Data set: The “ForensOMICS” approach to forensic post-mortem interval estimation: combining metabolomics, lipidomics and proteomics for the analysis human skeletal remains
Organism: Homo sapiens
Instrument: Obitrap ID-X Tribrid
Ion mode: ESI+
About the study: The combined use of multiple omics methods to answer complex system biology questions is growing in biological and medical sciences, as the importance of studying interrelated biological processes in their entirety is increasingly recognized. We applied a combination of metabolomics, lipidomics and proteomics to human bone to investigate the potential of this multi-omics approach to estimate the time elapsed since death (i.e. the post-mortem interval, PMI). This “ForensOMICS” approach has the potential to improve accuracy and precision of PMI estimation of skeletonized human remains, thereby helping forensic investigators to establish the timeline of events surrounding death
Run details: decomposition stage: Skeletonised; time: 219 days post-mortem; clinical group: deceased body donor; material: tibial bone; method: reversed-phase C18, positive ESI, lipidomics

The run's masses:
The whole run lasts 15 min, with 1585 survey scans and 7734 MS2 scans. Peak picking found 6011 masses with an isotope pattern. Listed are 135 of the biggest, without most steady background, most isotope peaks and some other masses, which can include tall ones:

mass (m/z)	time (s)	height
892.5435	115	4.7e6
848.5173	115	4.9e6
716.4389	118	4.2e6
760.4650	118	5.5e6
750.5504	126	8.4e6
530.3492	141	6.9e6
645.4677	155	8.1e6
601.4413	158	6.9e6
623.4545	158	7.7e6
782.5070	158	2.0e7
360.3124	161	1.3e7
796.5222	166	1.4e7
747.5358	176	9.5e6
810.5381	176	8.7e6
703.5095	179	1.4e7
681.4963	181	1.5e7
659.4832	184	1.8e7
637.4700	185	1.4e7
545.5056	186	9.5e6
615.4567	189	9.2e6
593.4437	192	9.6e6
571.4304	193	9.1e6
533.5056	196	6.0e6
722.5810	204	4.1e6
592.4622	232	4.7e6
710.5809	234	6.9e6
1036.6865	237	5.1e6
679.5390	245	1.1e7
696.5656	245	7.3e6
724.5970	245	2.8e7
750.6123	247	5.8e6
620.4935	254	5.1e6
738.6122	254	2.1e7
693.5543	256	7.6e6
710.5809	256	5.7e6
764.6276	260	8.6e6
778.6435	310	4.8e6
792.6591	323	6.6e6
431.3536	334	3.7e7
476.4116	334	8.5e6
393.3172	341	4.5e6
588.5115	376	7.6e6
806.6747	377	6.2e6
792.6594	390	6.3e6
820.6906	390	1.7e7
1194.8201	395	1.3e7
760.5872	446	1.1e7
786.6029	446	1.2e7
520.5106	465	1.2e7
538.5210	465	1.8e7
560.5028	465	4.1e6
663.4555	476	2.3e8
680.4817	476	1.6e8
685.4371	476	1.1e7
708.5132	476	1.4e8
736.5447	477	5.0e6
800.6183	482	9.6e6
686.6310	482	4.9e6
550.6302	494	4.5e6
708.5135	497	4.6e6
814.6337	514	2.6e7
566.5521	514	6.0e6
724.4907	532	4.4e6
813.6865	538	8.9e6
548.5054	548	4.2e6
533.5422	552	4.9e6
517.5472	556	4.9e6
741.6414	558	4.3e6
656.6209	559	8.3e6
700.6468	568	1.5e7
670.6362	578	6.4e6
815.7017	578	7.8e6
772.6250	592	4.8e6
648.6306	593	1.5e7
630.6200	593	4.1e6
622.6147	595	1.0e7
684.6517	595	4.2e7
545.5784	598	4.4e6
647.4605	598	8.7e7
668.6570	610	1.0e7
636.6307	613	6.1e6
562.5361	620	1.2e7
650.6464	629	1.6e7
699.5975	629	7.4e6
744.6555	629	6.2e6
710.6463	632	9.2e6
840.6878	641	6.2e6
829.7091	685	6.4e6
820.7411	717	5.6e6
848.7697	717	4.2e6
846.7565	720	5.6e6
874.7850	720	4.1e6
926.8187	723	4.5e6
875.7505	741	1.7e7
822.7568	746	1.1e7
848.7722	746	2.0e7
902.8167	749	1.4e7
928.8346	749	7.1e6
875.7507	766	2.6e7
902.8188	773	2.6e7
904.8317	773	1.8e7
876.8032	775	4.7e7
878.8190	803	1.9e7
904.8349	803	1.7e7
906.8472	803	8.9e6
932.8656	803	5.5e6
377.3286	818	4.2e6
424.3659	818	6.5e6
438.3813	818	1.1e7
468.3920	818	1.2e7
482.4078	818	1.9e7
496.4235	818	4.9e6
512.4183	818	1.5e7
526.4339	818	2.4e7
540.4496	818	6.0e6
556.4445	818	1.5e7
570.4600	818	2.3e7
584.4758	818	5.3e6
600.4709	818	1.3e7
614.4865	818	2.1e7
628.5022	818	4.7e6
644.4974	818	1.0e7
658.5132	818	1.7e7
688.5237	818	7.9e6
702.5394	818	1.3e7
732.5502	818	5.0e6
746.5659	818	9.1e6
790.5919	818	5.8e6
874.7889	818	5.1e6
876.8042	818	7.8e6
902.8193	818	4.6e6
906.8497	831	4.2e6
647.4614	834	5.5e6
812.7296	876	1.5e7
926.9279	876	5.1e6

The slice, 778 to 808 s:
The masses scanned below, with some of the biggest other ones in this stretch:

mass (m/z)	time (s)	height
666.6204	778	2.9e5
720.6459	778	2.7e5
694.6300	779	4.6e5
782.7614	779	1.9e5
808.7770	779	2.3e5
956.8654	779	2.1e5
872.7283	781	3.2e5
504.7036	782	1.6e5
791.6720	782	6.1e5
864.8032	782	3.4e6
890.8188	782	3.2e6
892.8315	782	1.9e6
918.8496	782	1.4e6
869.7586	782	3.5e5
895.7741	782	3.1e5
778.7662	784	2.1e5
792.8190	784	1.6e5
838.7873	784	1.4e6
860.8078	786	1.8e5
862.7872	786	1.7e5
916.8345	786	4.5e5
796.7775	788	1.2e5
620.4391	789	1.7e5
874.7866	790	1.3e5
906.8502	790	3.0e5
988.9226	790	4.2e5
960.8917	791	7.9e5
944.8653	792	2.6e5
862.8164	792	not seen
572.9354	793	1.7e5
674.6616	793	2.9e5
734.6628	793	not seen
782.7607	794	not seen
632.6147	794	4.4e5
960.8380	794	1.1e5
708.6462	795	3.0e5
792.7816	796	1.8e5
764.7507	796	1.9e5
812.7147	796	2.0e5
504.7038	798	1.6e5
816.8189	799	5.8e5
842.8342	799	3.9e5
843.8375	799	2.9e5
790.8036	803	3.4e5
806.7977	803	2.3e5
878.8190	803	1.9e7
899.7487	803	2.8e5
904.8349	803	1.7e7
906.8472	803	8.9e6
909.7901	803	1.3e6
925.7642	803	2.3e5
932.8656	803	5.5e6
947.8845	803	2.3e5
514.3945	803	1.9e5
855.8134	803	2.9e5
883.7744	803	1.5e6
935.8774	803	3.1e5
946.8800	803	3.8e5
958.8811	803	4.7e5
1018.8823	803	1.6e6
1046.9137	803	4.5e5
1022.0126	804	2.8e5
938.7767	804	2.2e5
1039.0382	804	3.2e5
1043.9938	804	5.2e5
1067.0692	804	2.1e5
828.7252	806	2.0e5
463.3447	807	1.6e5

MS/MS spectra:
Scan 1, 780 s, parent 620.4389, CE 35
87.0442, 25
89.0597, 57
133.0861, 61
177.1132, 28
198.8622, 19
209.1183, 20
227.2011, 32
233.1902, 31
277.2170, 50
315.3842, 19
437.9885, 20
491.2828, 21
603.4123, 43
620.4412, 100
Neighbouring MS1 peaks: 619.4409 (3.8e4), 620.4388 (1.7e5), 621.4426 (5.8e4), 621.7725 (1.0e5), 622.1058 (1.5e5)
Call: Mass differences fit NH3 to 603.4123. Low-mass fragments fit 89.0597 C4H9O2+, 87.0442 C4H7O2+.

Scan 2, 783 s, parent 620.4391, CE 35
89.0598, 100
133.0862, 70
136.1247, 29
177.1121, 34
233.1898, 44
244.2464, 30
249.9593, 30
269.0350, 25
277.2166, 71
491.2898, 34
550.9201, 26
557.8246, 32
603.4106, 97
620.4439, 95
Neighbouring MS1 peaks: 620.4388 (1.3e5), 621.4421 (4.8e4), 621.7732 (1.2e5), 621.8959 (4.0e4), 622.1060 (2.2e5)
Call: Mass differences fit NH3 to 603.4106. Low-mass fragments fit 89.0598 C4H9O2+.

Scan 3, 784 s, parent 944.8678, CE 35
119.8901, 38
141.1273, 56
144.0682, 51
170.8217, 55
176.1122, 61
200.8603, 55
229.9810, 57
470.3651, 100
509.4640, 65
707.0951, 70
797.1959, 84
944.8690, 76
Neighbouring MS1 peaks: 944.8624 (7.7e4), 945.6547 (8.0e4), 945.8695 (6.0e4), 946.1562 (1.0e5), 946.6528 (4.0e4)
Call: Ion formula probably C60H114NO6+. This scan alone may not settle the call. Much of the strong signal is not assigned to this ion.

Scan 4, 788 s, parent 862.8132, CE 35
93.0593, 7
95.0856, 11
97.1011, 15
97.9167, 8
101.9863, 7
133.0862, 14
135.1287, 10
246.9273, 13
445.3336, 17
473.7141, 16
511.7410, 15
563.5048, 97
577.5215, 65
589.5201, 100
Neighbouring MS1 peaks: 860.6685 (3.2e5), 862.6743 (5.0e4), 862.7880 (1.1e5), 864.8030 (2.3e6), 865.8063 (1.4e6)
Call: Low-mass fragments fit 97.1011 C7H13+, 95.0856 C7H11+.

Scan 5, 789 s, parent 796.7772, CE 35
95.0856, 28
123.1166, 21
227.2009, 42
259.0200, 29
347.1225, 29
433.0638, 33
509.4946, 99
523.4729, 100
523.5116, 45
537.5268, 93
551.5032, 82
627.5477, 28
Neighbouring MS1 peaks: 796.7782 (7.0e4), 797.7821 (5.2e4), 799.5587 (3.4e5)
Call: Ion formula C50H102NO5+; adduct and structure open.

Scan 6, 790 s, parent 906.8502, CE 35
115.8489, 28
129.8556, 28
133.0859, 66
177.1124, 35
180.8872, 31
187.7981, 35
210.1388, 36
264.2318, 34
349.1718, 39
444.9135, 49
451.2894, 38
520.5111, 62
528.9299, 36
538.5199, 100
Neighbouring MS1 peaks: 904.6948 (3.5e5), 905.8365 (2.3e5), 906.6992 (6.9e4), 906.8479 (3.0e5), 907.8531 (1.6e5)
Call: Ion formula probably C57H112NO6+.

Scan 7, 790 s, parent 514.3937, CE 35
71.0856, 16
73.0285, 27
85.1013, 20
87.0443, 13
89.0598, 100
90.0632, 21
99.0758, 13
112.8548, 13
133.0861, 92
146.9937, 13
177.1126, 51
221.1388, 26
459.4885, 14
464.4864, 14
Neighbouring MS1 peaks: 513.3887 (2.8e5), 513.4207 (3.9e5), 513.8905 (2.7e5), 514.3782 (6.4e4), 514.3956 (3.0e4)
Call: Low-mass fragments fit 89.0598 C4H9O2+, 87.0443 C4H7O2+, 85.1013 C6H13+, 73.0285 C3H5O2+, 71.0856 C5H11+. The spectrum may be mixed.

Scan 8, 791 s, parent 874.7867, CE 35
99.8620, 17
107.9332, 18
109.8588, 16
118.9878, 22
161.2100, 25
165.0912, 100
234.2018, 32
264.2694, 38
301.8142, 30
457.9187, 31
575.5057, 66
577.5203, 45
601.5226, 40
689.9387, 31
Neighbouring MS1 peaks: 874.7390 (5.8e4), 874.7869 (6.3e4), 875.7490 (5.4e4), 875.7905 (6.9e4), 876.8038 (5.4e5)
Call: Ion formula C55H104NO6+; adduct and structure open.

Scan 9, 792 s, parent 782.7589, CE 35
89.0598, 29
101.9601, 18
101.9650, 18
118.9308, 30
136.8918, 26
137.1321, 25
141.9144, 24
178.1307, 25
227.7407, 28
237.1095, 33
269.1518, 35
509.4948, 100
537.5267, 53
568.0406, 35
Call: Ion formula C49H100NO5+; adduct and structure open. This scan alone may not settle the call.

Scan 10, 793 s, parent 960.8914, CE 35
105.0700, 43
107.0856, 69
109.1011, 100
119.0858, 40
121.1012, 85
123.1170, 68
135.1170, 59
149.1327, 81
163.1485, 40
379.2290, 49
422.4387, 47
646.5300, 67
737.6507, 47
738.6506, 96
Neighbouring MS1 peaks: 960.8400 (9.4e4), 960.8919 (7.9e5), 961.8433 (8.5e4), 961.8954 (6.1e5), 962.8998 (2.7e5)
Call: Low-mass fragments fit 163.1485 C12H19+, 149.1327 C11H17+, 135.1170 C10H15+, 123.1170 C9H15+, 121.1012 C9H13+, 119.0858 C9H11+, 109.1011 C8H13+, 107.0856 C8H11+, 105.0700 C8H9+.

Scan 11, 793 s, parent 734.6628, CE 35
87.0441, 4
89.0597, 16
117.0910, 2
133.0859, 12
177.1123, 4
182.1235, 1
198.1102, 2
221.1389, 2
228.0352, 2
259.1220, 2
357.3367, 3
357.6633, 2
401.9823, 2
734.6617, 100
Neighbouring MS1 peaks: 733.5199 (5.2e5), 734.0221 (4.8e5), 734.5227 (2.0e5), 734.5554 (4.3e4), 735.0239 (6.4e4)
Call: Low-mass fragments fit 117.0910 C6H13O2+, 89.0597 C4H9O2+, 87.0441 C4H7O2+.

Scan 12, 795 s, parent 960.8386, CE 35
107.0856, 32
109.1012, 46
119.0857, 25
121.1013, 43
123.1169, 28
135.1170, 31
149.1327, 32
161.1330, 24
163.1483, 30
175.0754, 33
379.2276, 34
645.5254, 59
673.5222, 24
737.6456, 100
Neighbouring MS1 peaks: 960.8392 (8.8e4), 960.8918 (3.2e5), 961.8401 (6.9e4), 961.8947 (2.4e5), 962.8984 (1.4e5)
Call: Low-mass fragments fit 163.1483 C12H19+, 161.1330 C12H17+, 149.1327 C11H17+, 135.1170 C10H15+, 123.1169 C9H15+, 121.1013 C9H13+, 119.0857 C9H11+, 109.1012 C8H13+, 107.0856 C8H11+. The spectrum may be mixed.

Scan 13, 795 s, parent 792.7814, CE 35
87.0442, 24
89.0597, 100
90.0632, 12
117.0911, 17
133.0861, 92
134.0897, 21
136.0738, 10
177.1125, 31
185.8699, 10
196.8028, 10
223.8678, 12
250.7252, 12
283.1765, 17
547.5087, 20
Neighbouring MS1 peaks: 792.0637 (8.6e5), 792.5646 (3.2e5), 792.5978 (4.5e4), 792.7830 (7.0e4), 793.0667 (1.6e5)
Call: Ion formula probably C51H102NO4+. This ion alone may not settle the call. Confidence 0.61. The spectrum may be mixed.
Peak formulas, by exact mass: 87.0442 C4H7O2+; 117.0911 C6H13O2+

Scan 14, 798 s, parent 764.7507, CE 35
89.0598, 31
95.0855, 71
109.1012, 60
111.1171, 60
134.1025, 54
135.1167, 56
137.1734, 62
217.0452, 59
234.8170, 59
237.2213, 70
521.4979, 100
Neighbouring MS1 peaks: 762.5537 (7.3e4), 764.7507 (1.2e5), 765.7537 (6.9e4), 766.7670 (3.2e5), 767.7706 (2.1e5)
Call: Ion formula probably C49H98NO4+. This scan alone may not settle the call. Confidence 0.69.
Peak formulas, by exact mass: 95.0855 C7H11+; 109.1012 C8H13+; 111.1171 C8H15+; 135.1167 C10H15+; 237.2213 C16H29O+

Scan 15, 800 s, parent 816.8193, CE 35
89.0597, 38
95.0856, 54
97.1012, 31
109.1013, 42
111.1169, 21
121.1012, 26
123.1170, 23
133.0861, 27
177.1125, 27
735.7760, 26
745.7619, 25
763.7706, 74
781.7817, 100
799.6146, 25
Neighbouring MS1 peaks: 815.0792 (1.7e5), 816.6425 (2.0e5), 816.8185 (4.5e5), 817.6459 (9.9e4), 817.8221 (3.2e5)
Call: Ion formula probably C54H106NO3+. Confidence 0.66.
Possible structures for C54H102O3 [M+NH4]+ (probability): 0.10 C=CCCCCCCCCCCCCCCCC(O)C(CC=CCCCCC)OC(CC=CCCCCC)C(O)CCCCCCCCCCCCCCCC=C; 0.07 C=C1C(=O)OC(C)(CCCCCCCCCCCCCCCCCCCCCCCCCCCCCCCCCCCCC=CCCCCCCCCCC)C1O (in silico); 0.05 3-pentacont-1-enyloxolane-2,5-dione, CCCCCCCCCCCCCCCCCCCCCCCCCCCCCCCCCCCCCCCCCCCCCCCCC=CC1CC(=O)OC1=O; 0.78 something else
Peak formulas, by exact mass: 95.0856 C7H11+; 97.1012 C7H13+; 109.1013 C8H13+; 111.1169 C8H15+; 121.1012 C9H13+; 123.1170 C9H15+; 735.7760 C53H99+; 745.7619 C54H97+; 763.7706 C54H99O+; 781.7817 C54H101O2+

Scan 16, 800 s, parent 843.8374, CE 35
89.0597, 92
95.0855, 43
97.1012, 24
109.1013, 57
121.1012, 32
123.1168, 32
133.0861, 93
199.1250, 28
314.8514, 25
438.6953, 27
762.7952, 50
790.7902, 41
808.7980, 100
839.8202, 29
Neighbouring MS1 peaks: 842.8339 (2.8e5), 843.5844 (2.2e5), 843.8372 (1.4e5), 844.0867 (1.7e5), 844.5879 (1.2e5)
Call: Ion formula probably C56H108NO3+. What was isolated is the M+1 isotope of that ion. Confidence 0.81. The spectrum may be mixed.

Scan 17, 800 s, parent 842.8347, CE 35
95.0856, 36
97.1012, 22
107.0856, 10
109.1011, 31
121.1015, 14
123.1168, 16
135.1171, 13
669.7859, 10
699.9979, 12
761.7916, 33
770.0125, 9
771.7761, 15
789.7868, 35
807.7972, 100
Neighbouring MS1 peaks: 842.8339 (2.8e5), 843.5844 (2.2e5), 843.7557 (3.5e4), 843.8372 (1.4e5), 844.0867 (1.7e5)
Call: Ion formula probably C56H108NO3+. Confidence 0.82.
Peak formulas, by exact mass: 95.0856 C7H11+; 97.1012 C7H13+; 107.0856 C8H11+; 109.1011 C8H13+; 121.1015 C9H13+; 123.1168 C9H15+; 135.1171 C10H15+; 761.7916 C55H101+; 771.7761 C56H99+; 789.7868 C56H101O+; 807.7972 C56H103O2+

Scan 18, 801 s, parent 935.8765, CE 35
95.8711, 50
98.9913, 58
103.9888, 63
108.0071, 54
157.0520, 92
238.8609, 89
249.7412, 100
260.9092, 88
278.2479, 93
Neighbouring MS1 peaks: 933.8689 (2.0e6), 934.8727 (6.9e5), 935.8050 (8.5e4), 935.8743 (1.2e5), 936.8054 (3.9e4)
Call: Ion formula probably C58H115N2O6+. This ion alone may not settle the call.

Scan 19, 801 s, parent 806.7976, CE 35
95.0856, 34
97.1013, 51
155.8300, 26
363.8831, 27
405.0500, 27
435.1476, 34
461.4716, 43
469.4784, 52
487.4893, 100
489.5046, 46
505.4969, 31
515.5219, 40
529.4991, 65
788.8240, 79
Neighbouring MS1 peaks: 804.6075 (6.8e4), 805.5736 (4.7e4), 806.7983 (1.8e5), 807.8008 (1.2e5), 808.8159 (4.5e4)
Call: Low-mass fragments fit 97.1013 C7H13+, 95.0856 C7H11+.

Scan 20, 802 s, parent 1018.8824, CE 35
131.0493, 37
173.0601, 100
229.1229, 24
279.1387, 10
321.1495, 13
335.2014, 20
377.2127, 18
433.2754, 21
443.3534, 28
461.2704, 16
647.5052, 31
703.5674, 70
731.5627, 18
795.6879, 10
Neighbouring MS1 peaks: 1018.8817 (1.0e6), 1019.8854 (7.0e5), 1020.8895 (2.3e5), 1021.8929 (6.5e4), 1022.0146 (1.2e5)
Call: Ion formula probably C66H116NO6+.
Peak formulas, by exact mass: 131.0493 C9H7O+; 173.0601 C11H9O2+; 229.1229 C15H17O2+; 279.1387 C19H19O2+; 321.1495 C21H21O3+; 335.2014 C23H27O2+; 377.2127 C25H29O3+; 433.2754 C29H37O3+; 443.3534 C29H47O3+; 461.2704 C30H37O4+; 647.5052 C43H67O4+; 703.5674 C47H75O4+; 795.6879 C52H91O5+

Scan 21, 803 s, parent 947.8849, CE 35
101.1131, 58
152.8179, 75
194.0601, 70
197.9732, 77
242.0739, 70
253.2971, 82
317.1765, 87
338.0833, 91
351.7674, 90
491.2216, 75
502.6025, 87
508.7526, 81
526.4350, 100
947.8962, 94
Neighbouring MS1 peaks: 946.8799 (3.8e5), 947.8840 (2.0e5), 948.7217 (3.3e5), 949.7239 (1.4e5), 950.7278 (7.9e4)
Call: Ion formula probably C60H116NO6+. What was isolated is the M+1 isotope of that ion.

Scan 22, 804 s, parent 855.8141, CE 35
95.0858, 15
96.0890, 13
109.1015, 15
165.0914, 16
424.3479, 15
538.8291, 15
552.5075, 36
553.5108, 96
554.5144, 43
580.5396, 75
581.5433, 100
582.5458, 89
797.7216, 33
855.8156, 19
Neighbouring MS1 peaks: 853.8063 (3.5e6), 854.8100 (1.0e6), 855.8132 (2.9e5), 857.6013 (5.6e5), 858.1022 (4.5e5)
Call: Ion formula probably C52H107N2O6+. This ion alone may not settle the call.

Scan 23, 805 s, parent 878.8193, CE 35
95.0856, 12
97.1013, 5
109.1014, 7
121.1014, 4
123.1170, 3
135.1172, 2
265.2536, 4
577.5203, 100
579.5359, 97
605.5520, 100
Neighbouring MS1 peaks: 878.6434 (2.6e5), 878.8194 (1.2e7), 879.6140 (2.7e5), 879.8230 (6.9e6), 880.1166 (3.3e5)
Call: Level 3: TG 52:1 | C55H104O6 | [M+NH4]+. Sum composition; the individual chains are not resolved.
Peak formulas, by exact mass: 95.0856 C7H11+; 97.1013 C7H13+; 109.1014 C8H13+; 265.2536 C18H33O+; 577.5203 C37H69O4+; 579.5359 C37H71O4+; 605.5520 C39H73O4+

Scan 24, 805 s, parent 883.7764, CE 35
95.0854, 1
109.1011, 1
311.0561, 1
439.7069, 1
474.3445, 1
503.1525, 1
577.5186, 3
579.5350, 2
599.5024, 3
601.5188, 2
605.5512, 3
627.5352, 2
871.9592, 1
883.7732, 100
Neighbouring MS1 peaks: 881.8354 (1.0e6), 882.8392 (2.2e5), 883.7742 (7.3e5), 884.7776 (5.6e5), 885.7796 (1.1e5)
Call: Elutes with scan 23, and together they fit one molecule, C55H104O6, as [M+NH4]+ there and [M+Na]+ here. So this ion is probably C55H104NaO6+.
Peak formulas, by exact mass: 95.0854 C7H11+; 109.1011 C8H13+; 599.5024 C37H68NaO4+; 605.5512 C39H73O4+; 627.5352 C39H72NaO4+; 883.7732 C55H104NaO6+ (precursor)

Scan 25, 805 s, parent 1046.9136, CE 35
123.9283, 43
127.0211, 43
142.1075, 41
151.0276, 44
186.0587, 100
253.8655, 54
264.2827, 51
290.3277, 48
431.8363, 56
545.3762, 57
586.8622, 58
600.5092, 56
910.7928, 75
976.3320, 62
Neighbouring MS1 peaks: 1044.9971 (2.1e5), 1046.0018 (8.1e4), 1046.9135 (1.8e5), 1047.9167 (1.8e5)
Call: Ion formula probably C68H120NO6+.

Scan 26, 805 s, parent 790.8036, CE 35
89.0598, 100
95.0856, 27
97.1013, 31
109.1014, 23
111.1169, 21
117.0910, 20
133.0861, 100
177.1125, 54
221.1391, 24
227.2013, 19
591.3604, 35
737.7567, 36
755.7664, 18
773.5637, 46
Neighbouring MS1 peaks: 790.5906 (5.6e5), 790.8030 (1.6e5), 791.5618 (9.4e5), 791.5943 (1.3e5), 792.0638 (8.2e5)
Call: Ion formula probably C52H104NO3+. Confidence 0.59. The spectrum may be mixed.
Peak formulas, by exact mass: 95.0856 C7H11+; 97.1013 C7H13+; 109.1014 C8H13+; 111.1169 C8H15+; 117.0910 C6H13O2+; 227.2013 C14H27O2+; 737.7567 C52H97O+; 755.7664 C52H99O2+

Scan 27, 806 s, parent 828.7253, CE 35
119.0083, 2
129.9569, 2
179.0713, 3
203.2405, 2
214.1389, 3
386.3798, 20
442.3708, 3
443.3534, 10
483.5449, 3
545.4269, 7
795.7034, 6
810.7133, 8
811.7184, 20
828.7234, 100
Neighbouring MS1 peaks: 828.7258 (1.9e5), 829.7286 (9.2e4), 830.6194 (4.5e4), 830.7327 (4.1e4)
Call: Mass differences fit H2O to 810.7133.

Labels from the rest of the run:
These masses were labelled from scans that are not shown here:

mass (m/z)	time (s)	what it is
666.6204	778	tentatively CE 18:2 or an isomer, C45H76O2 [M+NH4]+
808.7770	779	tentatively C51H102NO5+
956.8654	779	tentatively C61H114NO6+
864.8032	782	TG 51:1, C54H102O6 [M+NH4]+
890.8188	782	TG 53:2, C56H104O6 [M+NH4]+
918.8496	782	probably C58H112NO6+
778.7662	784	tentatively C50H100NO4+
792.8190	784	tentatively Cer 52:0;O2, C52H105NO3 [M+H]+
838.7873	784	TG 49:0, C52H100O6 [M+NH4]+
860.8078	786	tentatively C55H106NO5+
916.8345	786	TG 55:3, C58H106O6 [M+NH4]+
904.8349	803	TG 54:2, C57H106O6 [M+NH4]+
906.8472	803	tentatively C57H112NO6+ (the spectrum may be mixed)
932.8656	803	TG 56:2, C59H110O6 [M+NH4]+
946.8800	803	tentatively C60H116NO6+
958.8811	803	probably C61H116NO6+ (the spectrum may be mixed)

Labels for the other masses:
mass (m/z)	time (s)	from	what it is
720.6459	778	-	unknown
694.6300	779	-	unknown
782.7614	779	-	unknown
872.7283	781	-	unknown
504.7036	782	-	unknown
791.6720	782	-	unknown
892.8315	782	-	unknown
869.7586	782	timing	probably [M+Na]+ of the molecule that gives 864.8032 (TG 51:1)
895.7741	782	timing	probably [M+Na]+ of the molecule that gives 890.8188 (TG 53:2)
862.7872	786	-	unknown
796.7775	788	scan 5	probably C50H102NO5+
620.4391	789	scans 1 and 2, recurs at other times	unknown (perhaps background, or a peak's tail)
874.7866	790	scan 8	probably C55H104NO6+
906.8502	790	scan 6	tentatively C57H112NO6+
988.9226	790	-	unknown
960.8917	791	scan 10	unknown
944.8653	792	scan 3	tentatively C60H114NO6+ (the spectrum may be mixed)
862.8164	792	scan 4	unknown
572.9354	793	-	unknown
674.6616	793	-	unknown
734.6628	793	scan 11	unknown
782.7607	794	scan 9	probably C49H100NO5+ (not in the survey scan, so doubtful)
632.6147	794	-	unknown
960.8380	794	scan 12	unknown
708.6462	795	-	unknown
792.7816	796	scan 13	tentatively C51H102NO4+ (the spectrum may be mixed)
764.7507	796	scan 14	tentatively C49H98NO4+
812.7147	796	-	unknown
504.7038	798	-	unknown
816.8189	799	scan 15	tentatively C54H106NO3+
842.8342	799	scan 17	tentatively C56H108NO3+
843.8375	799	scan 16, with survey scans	probably an isotope peak of 842.8342
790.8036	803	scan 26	tentatively C52H104NO3+ (the spectrum may be mixed)
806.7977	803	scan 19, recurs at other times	unknown (perhaps background, or a peak's tail)
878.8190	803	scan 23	TG 52:1, C55H104O6 [M+NH4]+
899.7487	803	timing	probably [M+K]+ of the molecule that gives 878.8190 (TG 52:1)
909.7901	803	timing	probably [M+Na]+ of the molecule that gives 904.8349 (TG 54:2)
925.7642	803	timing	probably [M+K]+ of the molecule that gives 904.8349 (TG 54:2)
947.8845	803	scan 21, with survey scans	probably an isotope peak of 946.8800
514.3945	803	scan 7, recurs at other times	unknown (perhaps background, or a peak's tail)
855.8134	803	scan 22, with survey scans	probably an isotope peak of 852.8033, and not the ion that its scan alone suggests
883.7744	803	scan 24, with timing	probably [M+Na]+ of the molecule that gives 878.8190 (TG 52:1)
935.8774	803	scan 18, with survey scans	probably an isotope peak of 932.8656, and not the ion that its scan alone suggests
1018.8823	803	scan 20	tentatively C66H116NO6+
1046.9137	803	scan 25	tentatively C68H120NO6+
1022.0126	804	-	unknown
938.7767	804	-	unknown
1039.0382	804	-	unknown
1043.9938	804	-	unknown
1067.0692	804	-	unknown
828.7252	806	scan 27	unknown
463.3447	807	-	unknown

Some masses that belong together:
- At 782 s, 2 masses probably come from one molecule, TG 51:1 (C54H102O6): 864.8032 [M+NH4]+ and 869.7586 [M+Na]+.
- At 782 s, 2 masses probably come from one molecule, TG 53:2 (C56H104O6): 890.8188 [M+NH4]+ and 895.7741 [M+Na]+.
- At 803 s, 3 masses probably come from one molecule, TG 52:1 (C55H104O6): 878.8190 [M+NH4]+, 883.7744 [M+Na]+ and 899.7487 [M+K]+.
- At 803 s, 3 masses probably come from one molecule, TG 54:2 (C57H106O6): 904.8349 [M+NH4]+, 909.7901 [M+Na]+ and 925.7642 [M+K]+.